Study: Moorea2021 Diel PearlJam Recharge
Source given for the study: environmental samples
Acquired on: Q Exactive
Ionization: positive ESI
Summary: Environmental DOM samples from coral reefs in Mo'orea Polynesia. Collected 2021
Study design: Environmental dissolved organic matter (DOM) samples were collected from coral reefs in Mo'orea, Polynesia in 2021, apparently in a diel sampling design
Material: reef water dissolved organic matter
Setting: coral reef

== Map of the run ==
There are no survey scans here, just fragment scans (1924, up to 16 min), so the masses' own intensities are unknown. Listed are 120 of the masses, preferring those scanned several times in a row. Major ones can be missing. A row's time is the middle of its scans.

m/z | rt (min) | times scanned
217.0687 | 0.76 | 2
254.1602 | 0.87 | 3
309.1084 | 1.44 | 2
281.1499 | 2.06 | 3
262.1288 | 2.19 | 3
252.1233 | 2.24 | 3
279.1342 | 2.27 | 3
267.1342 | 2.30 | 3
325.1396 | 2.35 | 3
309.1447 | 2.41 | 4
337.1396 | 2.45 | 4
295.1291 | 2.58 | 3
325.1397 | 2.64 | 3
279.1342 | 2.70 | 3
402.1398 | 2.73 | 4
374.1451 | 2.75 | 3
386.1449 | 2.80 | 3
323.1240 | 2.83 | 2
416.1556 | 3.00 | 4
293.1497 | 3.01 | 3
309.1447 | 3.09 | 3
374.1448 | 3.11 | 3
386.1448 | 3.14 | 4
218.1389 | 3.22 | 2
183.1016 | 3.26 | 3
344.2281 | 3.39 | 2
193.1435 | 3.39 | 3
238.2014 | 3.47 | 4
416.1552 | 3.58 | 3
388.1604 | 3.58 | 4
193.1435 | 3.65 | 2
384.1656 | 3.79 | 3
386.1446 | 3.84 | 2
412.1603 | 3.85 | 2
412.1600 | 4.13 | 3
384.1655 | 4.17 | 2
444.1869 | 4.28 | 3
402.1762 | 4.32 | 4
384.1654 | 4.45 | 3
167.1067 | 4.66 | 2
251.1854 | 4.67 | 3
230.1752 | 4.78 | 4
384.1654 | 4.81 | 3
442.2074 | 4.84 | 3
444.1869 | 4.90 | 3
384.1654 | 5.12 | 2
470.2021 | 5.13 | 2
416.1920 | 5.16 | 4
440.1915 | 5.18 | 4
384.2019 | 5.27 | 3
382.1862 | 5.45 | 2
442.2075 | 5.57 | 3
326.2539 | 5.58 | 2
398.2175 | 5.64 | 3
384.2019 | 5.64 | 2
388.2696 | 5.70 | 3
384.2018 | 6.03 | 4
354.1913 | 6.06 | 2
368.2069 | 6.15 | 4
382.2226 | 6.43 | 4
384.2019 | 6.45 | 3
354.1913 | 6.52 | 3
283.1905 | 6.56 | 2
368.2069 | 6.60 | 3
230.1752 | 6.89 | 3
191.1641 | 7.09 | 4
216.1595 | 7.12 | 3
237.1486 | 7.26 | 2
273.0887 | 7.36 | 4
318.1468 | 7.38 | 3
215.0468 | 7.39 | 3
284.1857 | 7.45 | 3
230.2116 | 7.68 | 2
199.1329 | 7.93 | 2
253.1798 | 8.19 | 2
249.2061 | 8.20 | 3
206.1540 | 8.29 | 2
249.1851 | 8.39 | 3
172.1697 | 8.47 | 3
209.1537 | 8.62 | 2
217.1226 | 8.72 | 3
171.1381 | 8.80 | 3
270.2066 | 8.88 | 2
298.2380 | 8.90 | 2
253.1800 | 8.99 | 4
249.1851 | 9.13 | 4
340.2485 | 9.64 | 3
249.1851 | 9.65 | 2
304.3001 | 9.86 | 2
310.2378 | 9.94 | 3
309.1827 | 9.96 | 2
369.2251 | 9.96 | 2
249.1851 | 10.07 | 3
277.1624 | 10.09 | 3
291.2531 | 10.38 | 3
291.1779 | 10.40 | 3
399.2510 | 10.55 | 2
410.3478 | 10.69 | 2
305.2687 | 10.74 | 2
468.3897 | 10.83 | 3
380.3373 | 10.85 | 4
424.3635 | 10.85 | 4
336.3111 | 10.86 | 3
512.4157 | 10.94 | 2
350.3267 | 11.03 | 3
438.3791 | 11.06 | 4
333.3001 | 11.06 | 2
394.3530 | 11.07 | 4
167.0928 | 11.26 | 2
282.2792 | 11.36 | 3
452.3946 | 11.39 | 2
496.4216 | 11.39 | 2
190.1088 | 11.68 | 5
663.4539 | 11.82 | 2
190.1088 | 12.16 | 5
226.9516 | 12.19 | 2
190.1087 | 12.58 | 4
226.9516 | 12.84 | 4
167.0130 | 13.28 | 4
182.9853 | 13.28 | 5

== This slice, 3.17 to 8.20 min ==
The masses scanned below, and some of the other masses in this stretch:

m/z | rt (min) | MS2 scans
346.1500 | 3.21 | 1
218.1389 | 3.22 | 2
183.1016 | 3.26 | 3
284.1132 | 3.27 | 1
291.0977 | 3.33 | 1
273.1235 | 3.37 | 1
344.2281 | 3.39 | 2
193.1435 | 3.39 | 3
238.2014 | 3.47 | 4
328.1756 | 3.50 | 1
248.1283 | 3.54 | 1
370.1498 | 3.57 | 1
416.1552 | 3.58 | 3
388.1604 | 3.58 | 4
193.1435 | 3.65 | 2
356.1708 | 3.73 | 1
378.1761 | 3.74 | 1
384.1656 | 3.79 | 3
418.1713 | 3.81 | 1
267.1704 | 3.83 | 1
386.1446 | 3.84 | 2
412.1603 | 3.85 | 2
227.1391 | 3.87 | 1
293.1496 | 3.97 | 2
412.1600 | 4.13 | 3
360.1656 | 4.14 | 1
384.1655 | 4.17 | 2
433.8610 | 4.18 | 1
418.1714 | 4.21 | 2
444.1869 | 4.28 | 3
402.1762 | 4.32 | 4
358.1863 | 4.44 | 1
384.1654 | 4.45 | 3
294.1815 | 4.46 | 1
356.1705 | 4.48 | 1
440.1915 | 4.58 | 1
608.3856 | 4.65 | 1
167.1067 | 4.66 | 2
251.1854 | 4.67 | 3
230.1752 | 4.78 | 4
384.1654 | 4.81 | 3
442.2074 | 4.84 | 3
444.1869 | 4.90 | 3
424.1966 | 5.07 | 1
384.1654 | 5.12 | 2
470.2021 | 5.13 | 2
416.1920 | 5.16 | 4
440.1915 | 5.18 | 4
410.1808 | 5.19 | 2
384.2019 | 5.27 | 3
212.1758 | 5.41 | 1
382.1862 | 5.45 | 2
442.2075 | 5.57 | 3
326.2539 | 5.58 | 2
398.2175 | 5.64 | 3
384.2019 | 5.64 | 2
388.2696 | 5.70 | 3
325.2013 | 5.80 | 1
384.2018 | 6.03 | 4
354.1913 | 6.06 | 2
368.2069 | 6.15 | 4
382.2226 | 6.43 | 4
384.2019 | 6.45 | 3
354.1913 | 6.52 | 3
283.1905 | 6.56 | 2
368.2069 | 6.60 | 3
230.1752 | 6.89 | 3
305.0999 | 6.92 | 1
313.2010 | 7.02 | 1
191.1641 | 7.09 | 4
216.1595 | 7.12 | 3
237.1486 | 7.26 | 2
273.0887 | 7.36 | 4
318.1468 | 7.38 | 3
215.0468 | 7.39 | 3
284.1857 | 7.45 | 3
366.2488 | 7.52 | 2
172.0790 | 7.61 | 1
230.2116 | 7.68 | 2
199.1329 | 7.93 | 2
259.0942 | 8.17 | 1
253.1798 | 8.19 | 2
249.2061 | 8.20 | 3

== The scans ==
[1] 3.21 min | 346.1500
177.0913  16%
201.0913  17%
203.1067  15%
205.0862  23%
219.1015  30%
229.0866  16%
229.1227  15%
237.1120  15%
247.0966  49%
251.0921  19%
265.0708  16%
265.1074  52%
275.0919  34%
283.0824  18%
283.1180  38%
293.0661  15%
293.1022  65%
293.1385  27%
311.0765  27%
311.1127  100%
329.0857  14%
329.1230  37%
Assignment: C15H24NO8+; most likely C15H20O8 as [M+NH4]+. No structure assigned.
Peak formulas, by exact mass:
- 177.0913 = C11H13O2+ (C4H11NO6 lost)
- 201.0913 = C13H13O2+
- 203.1067 = C13H15O2+
- 205.0862 = C12H13O3+
- 219.1015 = C13H15O3+
- 229.0866 = C14H13O3+
- 237.1120 = C13H17O4+ (C2H7NO4 lost)
- 247.0966 = C14H15O4+
- 251.0921 = C13H15O5+
- 265.0708 = C13H13O6+
- 265.1074 = C14H17O5+
- 275.0919 = C15H15O5+
- 283.0824 = C13H15O7+
- 283.1180 = C14H19O6+ (CH5NO2 lost)
- 293.1022 = C15H17O6+ (2 H2O + NH3 lost)
- 311.1127 = C15H19O7+ (H2O + NH3 lost)
- 329.1230 = C15H21O8+ (NH3 lost)

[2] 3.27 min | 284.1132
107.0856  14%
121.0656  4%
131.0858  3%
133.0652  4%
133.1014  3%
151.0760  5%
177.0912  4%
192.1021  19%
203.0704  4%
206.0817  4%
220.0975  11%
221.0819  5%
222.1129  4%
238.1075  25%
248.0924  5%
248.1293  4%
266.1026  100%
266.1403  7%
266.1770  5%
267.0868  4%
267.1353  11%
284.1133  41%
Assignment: C13H18NO6+; most likely C13H17NO6 as [M+H]+. No structure assigned.
Peak formulas, by exact mass:
- 107.0856 = C8H11+ (C5H7NO6 lost)
- 133.0652 = C9H9O+ (C4H9NO5 lost)
- 151.0760 = C9H11O2+ (C4H7NO4 lost)
- 192.1021 = C11H14NO2+ (C2H4O4 lost)
- 220.0975 = C12H14NO3+ (CH2O2 + H2O lost)
- 221.0819 = C12H13O4+ (CH5NO2 lost)
- 222.1129 = C12H16NO3+ (CH2O3 lost)
- 238.1075 = C12H16NO4+ (CH2O2 lost)
- 248.0924 = C13H14NO4+ (2 H2O lost)
- 266.1026 = C13H16NO5+ (H2O lost)
- 284.1133 = precursor

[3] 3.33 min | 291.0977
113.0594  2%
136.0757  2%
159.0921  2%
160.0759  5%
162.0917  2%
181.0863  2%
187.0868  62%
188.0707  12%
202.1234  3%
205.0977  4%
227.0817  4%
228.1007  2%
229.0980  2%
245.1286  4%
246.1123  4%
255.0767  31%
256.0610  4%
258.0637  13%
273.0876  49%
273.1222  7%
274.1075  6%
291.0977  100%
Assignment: C14H15N2O5+; most likely C14H14N2O5 as [M+H]+. No structure assigned.
Peak formulas, by exact mass:
- 160.0759 = C10H10NO+ (C4H5NO4 lost)
- 187.0868 = C11H11N2O+ (C3H4O4 lost)
- 188.0707 = C11H10NO2+ (C3H5NO3 lost)
- 205.0977 = C11H13N2O2+ (C3H2O3 lost)
- 227.0817 = C13H11N2O2+ (CH2O2 + H2O lost)
- 229.0980 = C13H13N2O2+ (CH2O3 lost)
- 255.0767 = C14H11N2O3+ (2 H2O lost)
- 256.0610 = C14H10NO4+ (H2O + NH3 lost)
- 258.0637 = C13H10N2O4+•
- 273.0876 = C14H13N2O4+ (H2O lost)
- 291.0977 = precursor

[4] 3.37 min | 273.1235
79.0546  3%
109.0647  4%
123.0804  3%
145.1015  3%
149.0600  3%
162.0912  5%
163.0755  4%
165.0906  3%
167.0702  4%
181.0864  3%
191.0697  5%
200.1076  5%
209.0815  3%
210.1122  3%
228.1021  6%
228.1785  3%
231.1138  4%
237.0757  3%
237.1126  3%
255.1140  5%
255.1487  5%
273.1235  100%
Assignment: Composition C15H17N2O3+; not identified further.
Peak formulas, by exact mass:
- 79.0546 = C6H7+ (C9H10N2O3 lost)
- 109.0647 = C7H9O+ (C8H8N2O2 lost)
- 123.0804 = C8H11O+ (C7H6N2O2 lost)
- 145.1015 = C11H13+ (C4H4N2O3 lost)
- 149.0600 = C9H9O2+ (C6H8N2O lost)
- 162.0912 = C10H12NO+ (C5H5NO2 lost)
- 163.0755 = C10H11O2+ (C5H6N2O lost)
- 165.0906 = C10H13O2+ (C5H4N2O lost)
- 167.0702 = C9H11O3+ (C6H6N2 lost)
- 181.0864 = C10H13O3+ (C5H4N2 lost)
- 191.0697 = C11H11O3+ (C4H6N2 lost)
- 200.1076 = C13H14NO+ (C2H3NO2 lost)
- 228.1021 = C14H14NO2+ (CH3NO lost)
- 231.1138 = C13H15N2O2+ (C2H2O lost)
- 255.1140 = C15H15N2O2+ (H2O lost)
- 273.1235 = precursor

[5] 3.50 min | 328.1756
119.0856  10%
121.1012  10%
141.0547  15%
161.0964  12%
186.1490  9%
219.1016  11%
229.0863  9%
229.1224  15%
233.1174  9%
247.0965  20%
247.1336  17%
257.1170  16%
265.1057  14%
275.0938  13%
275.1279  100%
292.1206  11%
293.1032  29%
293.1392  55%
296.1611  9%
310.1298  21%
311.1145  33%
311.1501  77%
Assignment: C16H26NO6+; most likely C16H22O6 as [M+NH4]+. No structure assigned.
Peak formulas, by exact mass:
- 119.0856 = C9H11+
- 121.1012 = C9H13+
- 141.0547 = C7H9O3+ (C9H17NO3 lost)
- 161.0964 = C11H13O+ (C5H13NO5 lost)
- 186.1490 = C10H20NO2+ (C6H6O4 lost)
- 219.1016 = C13H15O3+
- 229.0863 = C14H13O3+
- 229.1224 = C15H17O2+
- 233.1174 = C14H17O3+
- 247.0965 = C14H15O4+
- 247.1336 = C15H19O3+
- 257.1170 = C16H17O3+
- 275.1279 = C16H19O4+ (2 H2O + NH3 lost)
- 293.1392 = C16H21O5+ (H2O + NH3 lost)
- 311.1501 = C16H23O6+ (NH3 lost)

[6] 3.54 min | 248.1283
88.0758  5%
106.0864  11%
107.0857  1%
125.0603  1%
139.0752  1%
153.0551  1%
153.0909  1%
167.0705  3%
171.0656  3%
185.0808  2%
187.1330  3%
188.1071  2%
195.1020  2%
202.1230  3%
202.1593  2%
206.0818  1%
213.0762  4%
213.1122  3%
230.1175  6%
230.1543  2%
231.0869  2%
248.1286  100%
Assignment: Tentative composition C14H18NO3+.
Peak formulas, by exact mass:
- 88.0758 = C4H10NO+ (C10H8O2 lost)
- 106.0864 = C4H12NO2+ (C10H6O lost)
- 107.0857 = C8H11+ (C6H7NO3 lost)
- 125.0603 = C7H9O2+ (C7H9NO lost)
- 139.0752 = C8H11O2+ (C6H7NO lost)
- 153.0551 = C8H9O3+ (C6H9N lost)
- 153.0909 = C9H13O2+ (C5H5NO lost)
- 167.0705 = C9H11O3+ (C5H7N lost)
- 188.1071 = C12H14NO+ (C2H4O2 lost)
- 195.1020 = C11H15O3+ (C3H3N lost)
- 202.1230 = C13H16NO+ (CH2O2 lost)
- 206.0818 = C11H12NO3+ (C3H6 lost)
- 230.1175 = C14H16NO2+ (H2O lost)
- 248.1286 = precursor

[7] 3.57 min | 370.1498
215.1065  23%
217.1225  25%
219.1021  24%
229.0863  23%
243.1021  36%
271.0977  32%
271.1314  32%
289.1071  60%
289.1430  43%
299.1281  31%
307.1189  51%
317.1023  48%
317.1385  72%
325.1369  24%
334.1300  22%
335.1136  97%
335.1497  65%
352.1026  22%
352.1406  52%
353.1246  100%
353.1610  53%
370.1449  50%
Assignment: Composition C17H24NO8+; not identified further.
Peak formulas, by exact mass:
- 215.1065 = C14H15O2+ (C3H9NO6 lost)
- 217.1225 = C14H17O2+ (C3H7NO6 lost)
- 219.1021 = C13H15O3+ (C4H9NO5 lost)
- 229.0863 = C14H13O3+
- 243.1021 = C15H15O3+
- 271.0977 = C16H15O4+
- 289.1071 = C16H17O5+
- 307.1189 = C16H19O6+ (CH5NO2 lost)
- 317.1023 = C17H17O6+ (2 H2O + NH3 lost)
- 334.1300 = C17H20NO6+ (2 H2O lost)
- 335.1136 = C17H19O7+ (H2O + NH3 lost)
- 352.1406 = C17H22NO7+ (H2O lost)
- 353.1246 = C17H21O8+ (NH3 lost)

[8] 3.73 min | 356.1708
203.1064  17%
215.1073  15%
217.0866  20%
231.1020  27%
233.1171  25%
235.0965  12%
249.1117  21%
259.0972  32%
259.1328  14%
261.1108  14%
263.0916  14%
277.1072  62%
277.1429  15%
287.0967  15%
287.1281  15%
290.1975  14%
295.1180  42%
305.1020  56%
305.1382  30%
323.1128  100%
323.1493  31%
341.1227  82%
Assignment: Tentative composition C17H26NO7+.

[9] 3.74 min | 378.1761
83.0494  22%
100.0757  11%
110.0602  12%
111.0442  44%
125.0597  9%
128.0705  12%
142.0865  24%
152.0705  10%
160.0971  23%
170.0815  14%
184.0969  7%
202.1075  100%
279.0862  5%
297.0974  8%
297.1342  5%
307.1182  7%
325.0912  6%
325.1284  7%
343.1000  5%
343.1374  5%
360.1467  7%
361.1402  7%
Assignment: Tentative composition C16H28NO9+.
Peak formulas, by exact mass:
- 83.0494 = C5H7O+
- 100.0757 = C5H10NO+
- 110.0602 = C6H8NO+
- 111.0442 = C6H7O2+
- 125.0597 = C7H9O2+
- 128.0705 = C6H10NO2+
- 142.0865 = C7H12NO2+
- 152.0705 = C8H10NO2+
- 160.0971 = C7H14NO3+
- 170.0815 = C8H12NO3+
- 184.0969 = C9H14NO3+ (C7H14O6 lost)
- 202.1075 = C9H16NO4+ (C7H12O5 lost)
- 279.0862 = C14H15O6+
- 297.0974 = C14H17O7+
- 297.1342 = C15H21O6+
- 307.1182 = C16H19O6+
- 325.1284 = C16H21O7+ (2 H2O + NH3 lost)

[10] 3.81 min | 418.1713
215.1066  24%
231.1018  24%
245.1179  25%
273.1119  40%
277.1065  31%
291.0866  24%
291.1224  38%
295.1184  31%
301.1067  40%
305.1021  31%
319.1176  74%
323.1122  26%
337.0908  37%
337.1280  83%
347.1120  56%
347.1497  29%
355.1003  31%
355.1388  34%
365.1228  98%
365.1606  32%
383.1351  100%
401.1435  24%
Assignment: C18H28NO10+; most likely C18H24O10 as [M+NH4]+. No structure assigned.
Peak formulas, by exact mass:
- 215.1066 = C14H15O2+
- 245.1179 = C15H17O3+
- 273.1119 = C16H17O4+
- 277.1065 = C15H17O5+
- 291.0866 = C15H15O6+
- 291.1224 = C16H19O5+
- 295.1184 = C15H19O6+ (C3H9NO4 lost)
- 301.1067 = C17H17O5+
- 305.1021 = C16H17O6+
- 319.1176 = C17H19O6+
- 323.1122 = C16H19O7+
- 337.1280 = C17H21O7+
- 347.1120 = C18H19O7+
- 355.1388 = C17H23O8+ (CH5NO2 lost)
- 365.1228 = C18H21O8+ (2 H2O + NH3 lost)
- 383.1351 = C18H23O9+ (H2O + NH3 lost)
- 401.1435 = C18H25O10+ (NH3 lost)

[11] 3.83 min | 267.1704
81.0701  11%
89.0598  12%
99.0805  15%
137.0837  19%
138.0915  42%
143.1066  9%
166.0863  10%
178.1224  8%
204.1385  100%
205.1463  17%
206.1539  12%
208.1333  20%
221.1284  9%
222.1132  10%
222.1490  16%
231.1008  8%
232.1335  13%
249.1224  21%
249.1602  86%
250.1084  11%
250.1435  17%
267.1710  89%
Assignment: Composition C14H23N2O3+; not identified further.
Peak formulas, by exact mass:
- 81.0701 = C6H9+ (C8H14N2O3 lost)
- 99.0805 = C6H11O+ (C8H12N2O2 lost)
- 137.0837 = C8H11NO+•
- 138.0915 = C8H12NO+ (C6H11NO2 lost)
- 143.1066 = C8H15O2+ (C6H8N2O lost)
- 166.0863 = C9H12NO2+ (C5H11NO lost)
- 178.1224 = C11H16NO+ (C3H7NO2 lost)
- 204.1385 = C13H18NO+ (CH5NO2 lost)
- 205.1463 = C13H19NO+•
- 206.1539 = C13H20NO+ (CH3NO2 lost)
- 208.1333 = C12H18NO2+ (C2H5NO lost)
- 221.1284 = C12H17N2O2+ (C2H6O lost)
- 222.1132 = C12H16NO3+ (C2H7N lost)
- 222.1490 = C13H20NO2+ (CH3NO lost)
- 232.1335 = C14H18NO2+ (H2O + NH3 lost)
- 249.1602 = C14H21N2O2+ (H2O lost)
- 250.1435 = C14H20NO3+ (NH3 lost)
- 267.1710 = precursor

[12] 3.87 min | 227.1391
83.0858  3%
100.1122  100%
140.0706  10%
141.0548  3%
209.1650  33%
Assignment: Composition C11H19N2O3+; not identified further.
Peak formulas, by exact mass:
- 100.1122 = C6H14N+ (C5H5NO3 lost)
- 140.0706 = C7H10NO2+ (C4H9NO lost)

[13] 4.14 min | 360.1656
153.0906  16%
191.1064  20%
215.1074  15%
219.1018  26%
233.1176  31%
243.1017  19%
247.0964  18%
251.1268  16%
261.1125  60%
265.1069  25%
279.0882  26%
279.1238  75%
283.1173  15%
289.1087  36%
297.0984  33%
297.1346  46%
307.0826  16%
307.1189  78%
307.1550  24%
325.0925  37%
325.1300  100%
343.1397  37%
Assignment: C16H26NO8+; most likely C16H22O8 as [M+NH4]+. No structure assigned.
Peak formulas, by exact mass:
- 153.0906 = C9H13O2+
- 191.1064 = C12H15O2+ (C4H11NO6 lost)
- 215.1074 = C14H15O2+
- 219.1018 = C13H15O3+
- 233.1176 = C14H17O3+
- 243.1017 = C15H15O3+
- 247.0964 = C14H15O4+
- 261.1125 = C15H17O4+
- 265.1069 = C14H17O5+
- 279.1238 = C15H19O5+
- 283.1173 = C14H19O6+ (C2H7NO2 lost)
- 297.1346 = C15H21O6+ (CH5NO2 lost)
- 307.1189 = C16H19O6+ (2 H2O + NH3 lost)
- 343.1397 = C16H23O8+ (NH3 lost)

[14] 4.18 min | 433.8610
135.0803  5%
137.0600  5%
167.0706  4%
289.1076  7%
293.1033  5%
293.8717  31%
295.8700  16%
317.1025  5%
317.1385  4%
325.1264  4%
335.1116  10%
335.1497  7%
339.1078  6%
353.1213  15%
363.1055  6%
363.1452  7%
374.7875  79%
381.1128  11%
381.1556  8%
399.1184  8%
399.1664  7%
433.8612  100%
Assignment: Neutral losses: C3H9N to 374.7875. Fragments with one fitting formula: 167.0706 C9H11O3+, 137.0600 C8H9O2+, 135.0803 C9H11O+.

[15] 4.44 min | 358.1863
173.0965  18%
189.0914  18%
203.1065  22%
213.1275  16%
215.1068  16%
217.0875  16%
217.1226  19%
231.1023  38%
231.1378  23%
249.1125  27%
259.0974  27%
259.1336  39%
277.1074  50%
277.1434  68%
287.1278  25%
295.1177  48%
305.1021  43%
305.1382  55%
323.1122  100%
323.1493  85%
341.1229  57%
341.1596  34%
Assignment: C17H28NO7+; most likely C17H24O7 as [M+NH4]+. No structure assigned.
Peak formulas, by exact mass:
- 173.0965 = C12H13O+
- 189.0914 = C12H13O2+
- 213.1275 = C15H17O+
- 215.1068 = C14H15O2+
- 217.1226 = C14H17O2+
- 231.1023 = C14H15O3+
- 231.1378 = C15H19O2+
- 249.1125 = C14H17O4+
- 259.0974 = C15H15O4+
- 259.1336 = C16H19O3+
- 277.1074 = C15H17O5+
- 277.1434 = C16H21O4+
- 287.1278 = C17H19O4+
- 295.1177 = C15H19O6+
- 305.1382 = C17H21O5+ (2 H2O + NH3 lost)
- 323.1493 = C17H23O6+ (H2O + NH3 lost)
- 341.1596 = C17H25O7+ (NH3 lost)

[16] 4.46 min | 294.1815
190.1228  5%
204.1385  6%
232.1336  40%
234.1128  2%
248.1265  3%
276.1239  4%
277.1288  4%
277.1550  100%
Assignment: Composition C15H24N3O3+; not identified further.
Peak formulas, by exact mass:
- 190.1228 = C12H16NO+ (C3H8N2O2 lost)
- 204.1385 = C13H18NO+ (C2H6N2O2 lost)
- 232.1336 = C14H18NO2+ (CH6N2O lost)
- 277.1550 = C15H21N2O3+ (NH3 lost)

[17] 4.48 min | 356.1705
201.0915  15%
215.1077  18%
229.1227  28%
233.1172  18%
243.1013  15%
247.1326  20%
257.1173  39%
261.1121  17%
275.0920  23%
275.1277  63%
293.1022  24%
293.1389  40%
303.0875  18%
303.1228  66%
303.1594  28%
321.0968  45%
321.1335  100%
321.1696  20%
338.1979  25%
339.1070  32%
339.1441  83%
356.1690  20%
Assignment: Composition C17H26NO7+; not identified further.
Peak formulas, by exact mass:
- 215.1077 = C14H15O2+
- 229.1227 = C15H17O2+
- 233.1172 = C14H17O3+ (C3H9NO4 lost)
- 243.1013 = C15H15O3+
- 247.1326 = C15H19O3+ (C2H7NO4 lost)
- 257.1173 = C16H17O3+
- 261.1121 = C15H17O4+
- 275.0920 = C15H15O5+
- 275.1277 = C16H19O4+
- 293.1022 = C15H17O6+
- 293.1389 = C16H21O5+ (CH5NO2 lost)
- 303.1228 = C17H19O5+ (2 H2O + NH3 lost)
- 321.1335 = C17H21O6+ (H2O + NH3 lost)
- 339.1441 = C17H23O7+ (NH3 lost)
- 356.1690 = precursor

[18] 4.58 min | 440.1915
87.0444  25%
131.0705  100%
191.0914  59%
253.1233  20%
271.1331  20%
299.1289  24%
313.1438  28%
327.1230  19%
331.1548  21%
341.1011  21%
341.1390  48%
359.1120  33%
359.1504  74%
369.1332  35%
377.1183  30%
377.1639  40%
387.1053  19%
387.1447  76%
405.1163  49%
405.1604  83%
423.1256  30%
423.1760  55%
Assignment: C21H30NO9+; most likely C21H26O9 as [M+NH4]+. No structure assigned.
Peak formulas, by exact mass:
- 87.0444 = C4H7O2+
- 131.0705 = C6H11O3+
- 191.0914 = C8H15O5+
- 271.1331 = C17H19O3+ (C4H11NO6 lost)
- 299.1289 = C18H19O4+
- 313.1438 = C19H21O4+
- 327.1230 = C19H19O5+
- 331.1548 = C19H23O5+ (C2H7NO4 lost)
- 341.1390 = C20H21O5+
- 359.1120 = C19H19O7+
- 359.1504 = C20H23O6+
- 369.1332 = C21H21O6+
- 387.1447 = C21H23O7+ (2 H2O + NH3 lost)

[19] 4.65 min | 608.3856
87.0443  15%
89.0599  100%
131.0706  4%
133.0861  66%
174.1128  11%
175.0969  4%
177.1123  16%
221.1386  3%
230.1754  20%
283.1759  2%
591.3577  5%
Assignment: Composition C26H58NO14+; not identified further. Class: Organooxygen compounds.
Peak formulas, by exact mass:
- 87.0443 = C4H7O2+
- 89.0599 = C4H9O2+
- 131.0706 = C6H11O3+
- 133.0861 = C6H13O3+
- 174.1128 = C8H16NO3+
- 175.0969 = C8H15O4+
- 177.1123 = C8H17O4+
- 230.1754 = C12H24NO3+
- 591.3577 = C26H55O14+ (NH3 lost)

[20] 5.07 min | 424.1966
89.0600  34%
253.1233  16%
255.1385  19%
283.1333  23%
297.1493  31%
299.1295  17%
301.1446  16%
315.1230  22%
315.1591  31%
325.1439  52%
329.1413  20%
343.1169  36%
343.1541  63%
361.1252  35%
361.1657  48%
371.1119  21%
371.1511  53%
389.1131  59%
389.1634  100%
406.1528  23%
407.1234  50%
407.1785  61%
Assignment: C21H30NO8+; most likely C21H26O8 as [M+NH4]+. No structure assigned.

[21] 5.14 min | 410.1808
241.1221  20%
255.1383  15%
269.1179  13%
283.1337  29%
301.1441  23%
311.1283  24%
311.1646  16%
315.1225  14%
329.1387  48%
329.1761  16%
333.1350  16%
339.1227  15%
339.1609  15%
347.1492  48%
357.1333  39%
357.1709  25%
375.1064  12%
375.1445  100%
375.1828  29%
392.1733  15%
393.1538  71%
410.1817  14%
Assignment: C20H28NO8+; most likely C20H24O8 as [M+NH4]+. No structure assigned.
Peak formulas, by exact mass:
- 241.1221 = C16H17O2+ (C4H11NO6 lost)
- 255.1383 = C17H19O2+ (C3H9NO6 lost)
- 269.1179 = C17H17O3+
- 283.1337 = C18H19O3+
- 301.1441 = C18H21O4+ (C2H7NO4 lost)
- 311.1283 = C19H19O4+
- 315.1225 = C18H19O5+
- 329.1387 = C19H21O5+
- 339.1227 = C20H19O5+
- 347.1492 = C19H23O6+ (CH5NO2 lost)
- 357.1333 = C20H21O6+ (2 H2O + NH3 lost)
- 375.1445 = C20H23O7+ (H2O + NH3 lost)
- 393.1538 = C20H25O8+ (NH3 lost)
- 410.1817 = precursor

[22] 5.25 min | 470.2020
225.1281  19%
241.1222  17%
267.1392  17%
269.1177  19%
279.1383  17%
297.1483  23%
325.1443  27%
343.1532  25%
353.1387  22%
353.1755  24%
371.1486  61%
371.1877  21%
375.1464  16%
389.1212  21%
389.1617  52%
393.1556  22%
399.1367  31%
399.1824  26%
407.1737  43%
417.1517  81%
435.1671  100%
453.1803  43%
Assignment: C22H32NO10+; most likely C22H28O10 as [M+NH4]+. No structure assigned.

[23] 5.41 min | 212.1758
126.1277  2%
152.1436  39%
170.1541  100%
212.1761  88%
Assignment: C11H22N3O+; most likely C11H21N3O as [M+H]+. No structure assigned.
Peak formulas, by exact mass:
- 152.1436 = C10H18N+ (CH4N2O lost)
- 170.1541 = C10H20NO+ (CH2N2 lost)
- 212.1761 = precursor

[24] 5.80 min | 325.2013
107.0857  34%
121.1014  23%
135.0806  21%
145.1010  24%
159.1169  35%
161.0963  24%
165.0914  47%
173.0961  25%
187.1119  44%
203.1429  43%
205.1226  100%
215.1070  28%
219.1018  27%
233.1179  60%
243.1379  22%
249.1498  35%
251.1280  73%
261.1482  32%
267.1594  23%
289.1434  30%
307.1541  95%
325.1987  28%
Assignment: C18H29O5+; most likely C18H28O5 as [M+H]+. No structure assigned.
Peak formulas, by exact mass:
- 107.0857 = C8H11+
- 121.1014 = C9H13+
- 135.0806 = C9H11O+ (C9H18O4 lost)
- 145.1010 = C11H13+ (C7H16O5 lost)
- 159.1169 = C12H15+ (C6H14O5 lost)
- 161.0963 = C11H13O+ (C7H16O4 lost)
- 165.0914 = C10H13O2+ (C8H16O3 lost)
- 173.0961 = C12H13O+
- 203.1429 = C14H19O+ (C4H10O4 lost)
- 205.1226 = C13H17O2+ (C5H12O3 lost)
- 243.1379 = C16H19O2+
- 251.1280 = C14H19O4+ (C4H10O lost)
- 261.1482 = C16H21O3+
- 267.1594 = C15H23O4+ (C3H6O lost)
- 325.1987 = precursor

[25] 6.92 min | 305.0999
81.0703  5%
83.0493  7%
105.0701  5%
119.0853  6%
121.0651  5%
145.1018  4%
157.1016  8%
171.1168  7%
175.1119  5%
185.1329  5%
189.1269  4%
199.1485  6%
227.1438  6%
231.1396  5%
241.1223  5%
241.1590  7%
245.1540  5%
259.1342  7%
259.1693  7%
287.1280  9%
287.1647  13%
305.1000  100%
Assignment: Tentative composition C14H18NaO6+.
Peak formulas, by exact mass:
- 81.0703 = C6H9+
- 83.0493 = C5H7O+
- 105.0701 = C8H9+
- 119.0853 = C9H11+ (C5H7NaO6 lost)
- 121.0651 = C8H9O+ (C6H9NaO5 lost)
- 145.1018 = C11H13+ (C3H5NaO6 lost)
- 157.1016 = C12H13+ (C2H5NaO6 lost)
- 175.1119 = C12H15O+ (C2H3NaO5 lost)
- 305.1000 = precursor

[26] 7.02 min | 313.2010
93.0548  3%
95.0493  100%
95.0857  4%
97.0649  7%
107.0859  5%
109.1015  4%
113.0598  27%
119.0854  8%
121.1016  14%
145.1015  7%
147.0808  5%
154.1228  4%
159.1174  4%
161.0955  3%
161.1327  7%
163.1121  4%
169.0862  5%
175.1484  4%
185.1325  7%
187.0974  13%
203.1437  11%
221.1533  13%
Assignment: C17H29O5+; most likely C17H28O5 as [M+H]+. No structure assigned.
Peak formulas, by exact mass:
- 95.0493 = C6H7O+
- 95.0857 = C7H11+
- 97.0649 = C6H9O+
- 107.0859 = C8H11+
- 109.1015 = C8H13+
- 113.0598 = C6H9O2+
- 119.0854 = C9H11+ (C8H18O5 lost)
- 121.1016 = C9H13+ (C8H16O5 lost)
- 145.1015 = C11H13+
- 147.0808 = C10H11O+
- 159.1174 = C12H15+
- 161.1327 = C12H17+ (C5H12O5 lost)
- 163.1121 = C11H15O+ (C6H14O4 lost)
- 169.0862 = C9H13O3+ (C8H16O2 lost)
- 185.1325 = C14H17+
- 187.0974 = C9H15O4+ (C8H14O lost)
- 203.1437 = C14H19O+
- 221.1533 = C14H21O2+ (C3H8O3 lost)

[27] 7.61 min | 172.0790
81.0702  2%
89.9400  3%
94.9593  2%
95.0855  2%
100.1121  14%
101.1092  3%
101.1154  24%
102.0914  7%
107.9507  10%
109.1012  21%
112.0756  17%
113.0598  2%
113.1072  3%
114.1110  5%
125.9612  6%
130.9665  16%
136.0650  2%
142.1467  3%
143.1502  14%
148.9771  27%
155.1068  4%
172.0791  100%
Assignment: Fragments with one fitting formula: 112.0756 C6H10NO+, 109.1012 C8H13+, 100.1121 C6H14N+, 95.0855 C7H11+, 81.0702 C6H9+.

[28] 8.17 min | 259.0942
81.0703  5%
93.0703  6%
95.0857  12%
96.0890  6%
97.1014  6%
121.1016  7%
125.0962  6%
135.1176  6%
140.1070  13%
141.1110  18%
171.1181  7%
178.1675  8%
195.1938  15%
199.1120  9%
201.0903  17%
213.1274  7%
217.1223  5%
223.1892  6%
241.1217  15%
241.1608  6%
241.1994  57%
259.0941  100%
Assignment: C13H16NaO4+; most likely C13H16O4 as [M+Na]+. No structure assigned.

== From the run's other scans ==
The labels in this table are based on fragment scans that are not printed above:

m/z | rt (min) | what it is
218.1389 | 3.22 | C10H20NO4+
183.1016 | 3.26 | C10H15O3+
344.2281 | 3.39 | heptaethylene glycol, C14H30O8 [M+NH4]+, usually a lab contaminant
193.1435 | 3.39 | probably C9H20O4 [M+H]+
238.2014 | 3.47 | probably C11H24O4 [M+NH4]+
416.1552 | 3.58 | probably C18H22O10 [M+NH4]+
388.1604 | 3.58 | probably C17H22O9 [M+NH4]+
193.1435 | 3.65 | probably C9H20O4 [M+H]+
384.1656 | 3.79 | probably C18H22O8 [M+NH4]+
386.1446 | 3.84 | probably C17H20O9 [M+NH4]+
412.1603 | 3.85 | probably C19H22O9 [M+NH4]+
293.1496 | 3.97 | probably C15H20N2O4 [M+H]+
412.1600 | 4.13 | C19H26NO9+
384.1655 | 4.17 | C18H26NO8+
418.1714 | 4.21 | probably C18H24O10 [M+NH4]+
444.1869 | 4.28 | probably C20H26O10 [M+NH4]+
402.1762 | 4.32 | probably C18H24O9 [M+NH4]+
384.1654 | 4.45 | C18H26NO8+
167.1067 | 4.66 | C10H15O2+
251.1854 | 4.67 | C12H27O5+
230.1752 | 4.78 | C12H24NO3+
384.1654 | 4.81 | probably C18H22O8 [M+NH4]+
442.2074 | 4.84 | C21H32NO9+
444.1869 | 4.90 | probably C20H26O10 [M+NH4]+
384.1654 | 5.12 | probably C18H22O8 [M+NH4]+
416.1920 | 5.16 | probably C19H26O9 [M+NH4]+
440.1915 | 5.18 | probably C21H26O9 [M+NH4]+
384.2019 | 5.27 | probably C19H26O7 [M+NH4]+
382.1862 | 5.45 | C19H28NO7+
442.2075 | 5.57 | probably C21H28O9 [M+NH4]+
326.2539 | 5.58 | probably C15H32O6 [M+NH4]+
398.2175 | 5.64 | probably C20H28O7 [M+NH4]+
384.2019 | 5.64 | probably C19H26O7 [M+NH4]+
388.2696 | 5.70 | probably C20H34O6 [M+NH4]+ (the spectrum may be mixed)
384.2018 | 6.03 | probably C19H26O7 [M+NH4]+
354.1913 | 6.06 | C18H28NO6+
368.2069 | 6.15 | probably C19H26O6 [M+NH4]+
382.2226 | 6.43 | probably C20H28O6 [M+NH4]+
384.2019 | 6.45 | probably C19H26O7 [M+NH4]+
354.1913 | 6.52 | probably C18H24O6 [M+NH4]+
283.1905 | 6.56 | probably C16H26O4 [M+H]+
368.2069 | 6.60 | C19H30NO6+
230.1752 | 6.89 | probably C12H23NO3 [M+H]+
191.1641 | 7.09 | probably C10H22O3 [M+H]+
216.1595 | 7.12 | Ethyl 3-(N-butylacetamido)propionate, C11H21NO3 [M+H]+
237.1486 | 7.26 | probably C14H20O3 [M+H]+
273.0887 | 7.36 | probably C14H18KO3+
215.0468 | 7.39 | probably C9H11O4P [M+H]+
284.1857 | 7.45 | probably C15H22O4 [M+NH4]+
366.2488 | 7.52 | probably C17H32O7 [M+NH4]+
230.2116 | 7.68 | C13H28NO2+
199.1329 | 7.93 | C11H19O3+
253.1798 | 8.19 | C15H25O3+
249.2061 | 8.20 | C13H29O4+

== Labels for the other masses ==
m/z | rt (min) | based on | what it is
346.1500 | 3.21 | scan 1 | probably C15H20O8 [M+NH4]+
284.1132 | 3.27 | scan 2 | probably C13H17NO6 [M+H]+
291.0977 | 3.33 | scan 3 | probably C14H14N2O5 [M+H]+
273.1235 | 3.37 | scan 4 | C15H17N2O3+
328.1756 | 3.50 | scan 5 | probably C16H22O6 [M+NH4]+
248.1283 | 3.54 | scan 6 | tentatively C14H18NO3+
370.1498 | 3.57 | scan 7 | C17H24NO8+
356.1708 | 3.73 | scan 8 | tentatively C17H26NO7+
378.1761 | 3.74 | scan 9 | tentatively C16H28NO9+
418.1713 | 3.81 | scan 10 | probably C18H24O10 [M+NH4]+
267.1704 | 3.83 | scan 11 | C14H23N2O3+
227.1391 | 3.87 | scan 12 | C11H19N2O3+
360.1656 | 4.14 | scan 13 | probably C16H22O8 [M+NH4]+
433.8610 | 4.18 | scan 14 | unlabelled
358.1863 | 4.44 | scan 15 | probably C17H24O7 [M+NH4]+
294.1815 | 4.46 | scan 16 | C15H24N3O3+
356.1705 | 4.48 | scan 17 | C17H26NO7+
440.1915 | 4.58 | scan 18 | probably C21H26O9 [M+NH4]+
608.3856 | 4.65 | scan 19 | C26H58NO14+
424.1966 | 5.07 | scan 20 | probably C21H26O8 [M+NH4]+
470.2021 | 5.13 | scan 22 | probably C22H28O10 [M+NH4]+
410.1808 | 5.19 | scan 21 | probably C20H24O8 [M+NH4]+
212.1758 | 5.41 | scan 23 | probably C11H21N3O [M+H]+
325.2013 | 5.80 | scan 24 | probably C18H28O5 [M+H]+
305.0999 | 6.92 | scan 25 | tentatively C14H18NaO6+
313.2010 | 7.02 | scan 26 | probably C17H28O5 [M+H]+
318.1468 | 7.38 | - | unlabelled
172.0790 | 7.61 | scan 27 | unlabelled
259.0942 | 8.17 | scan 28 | probably C13H16O4 [M+Na]+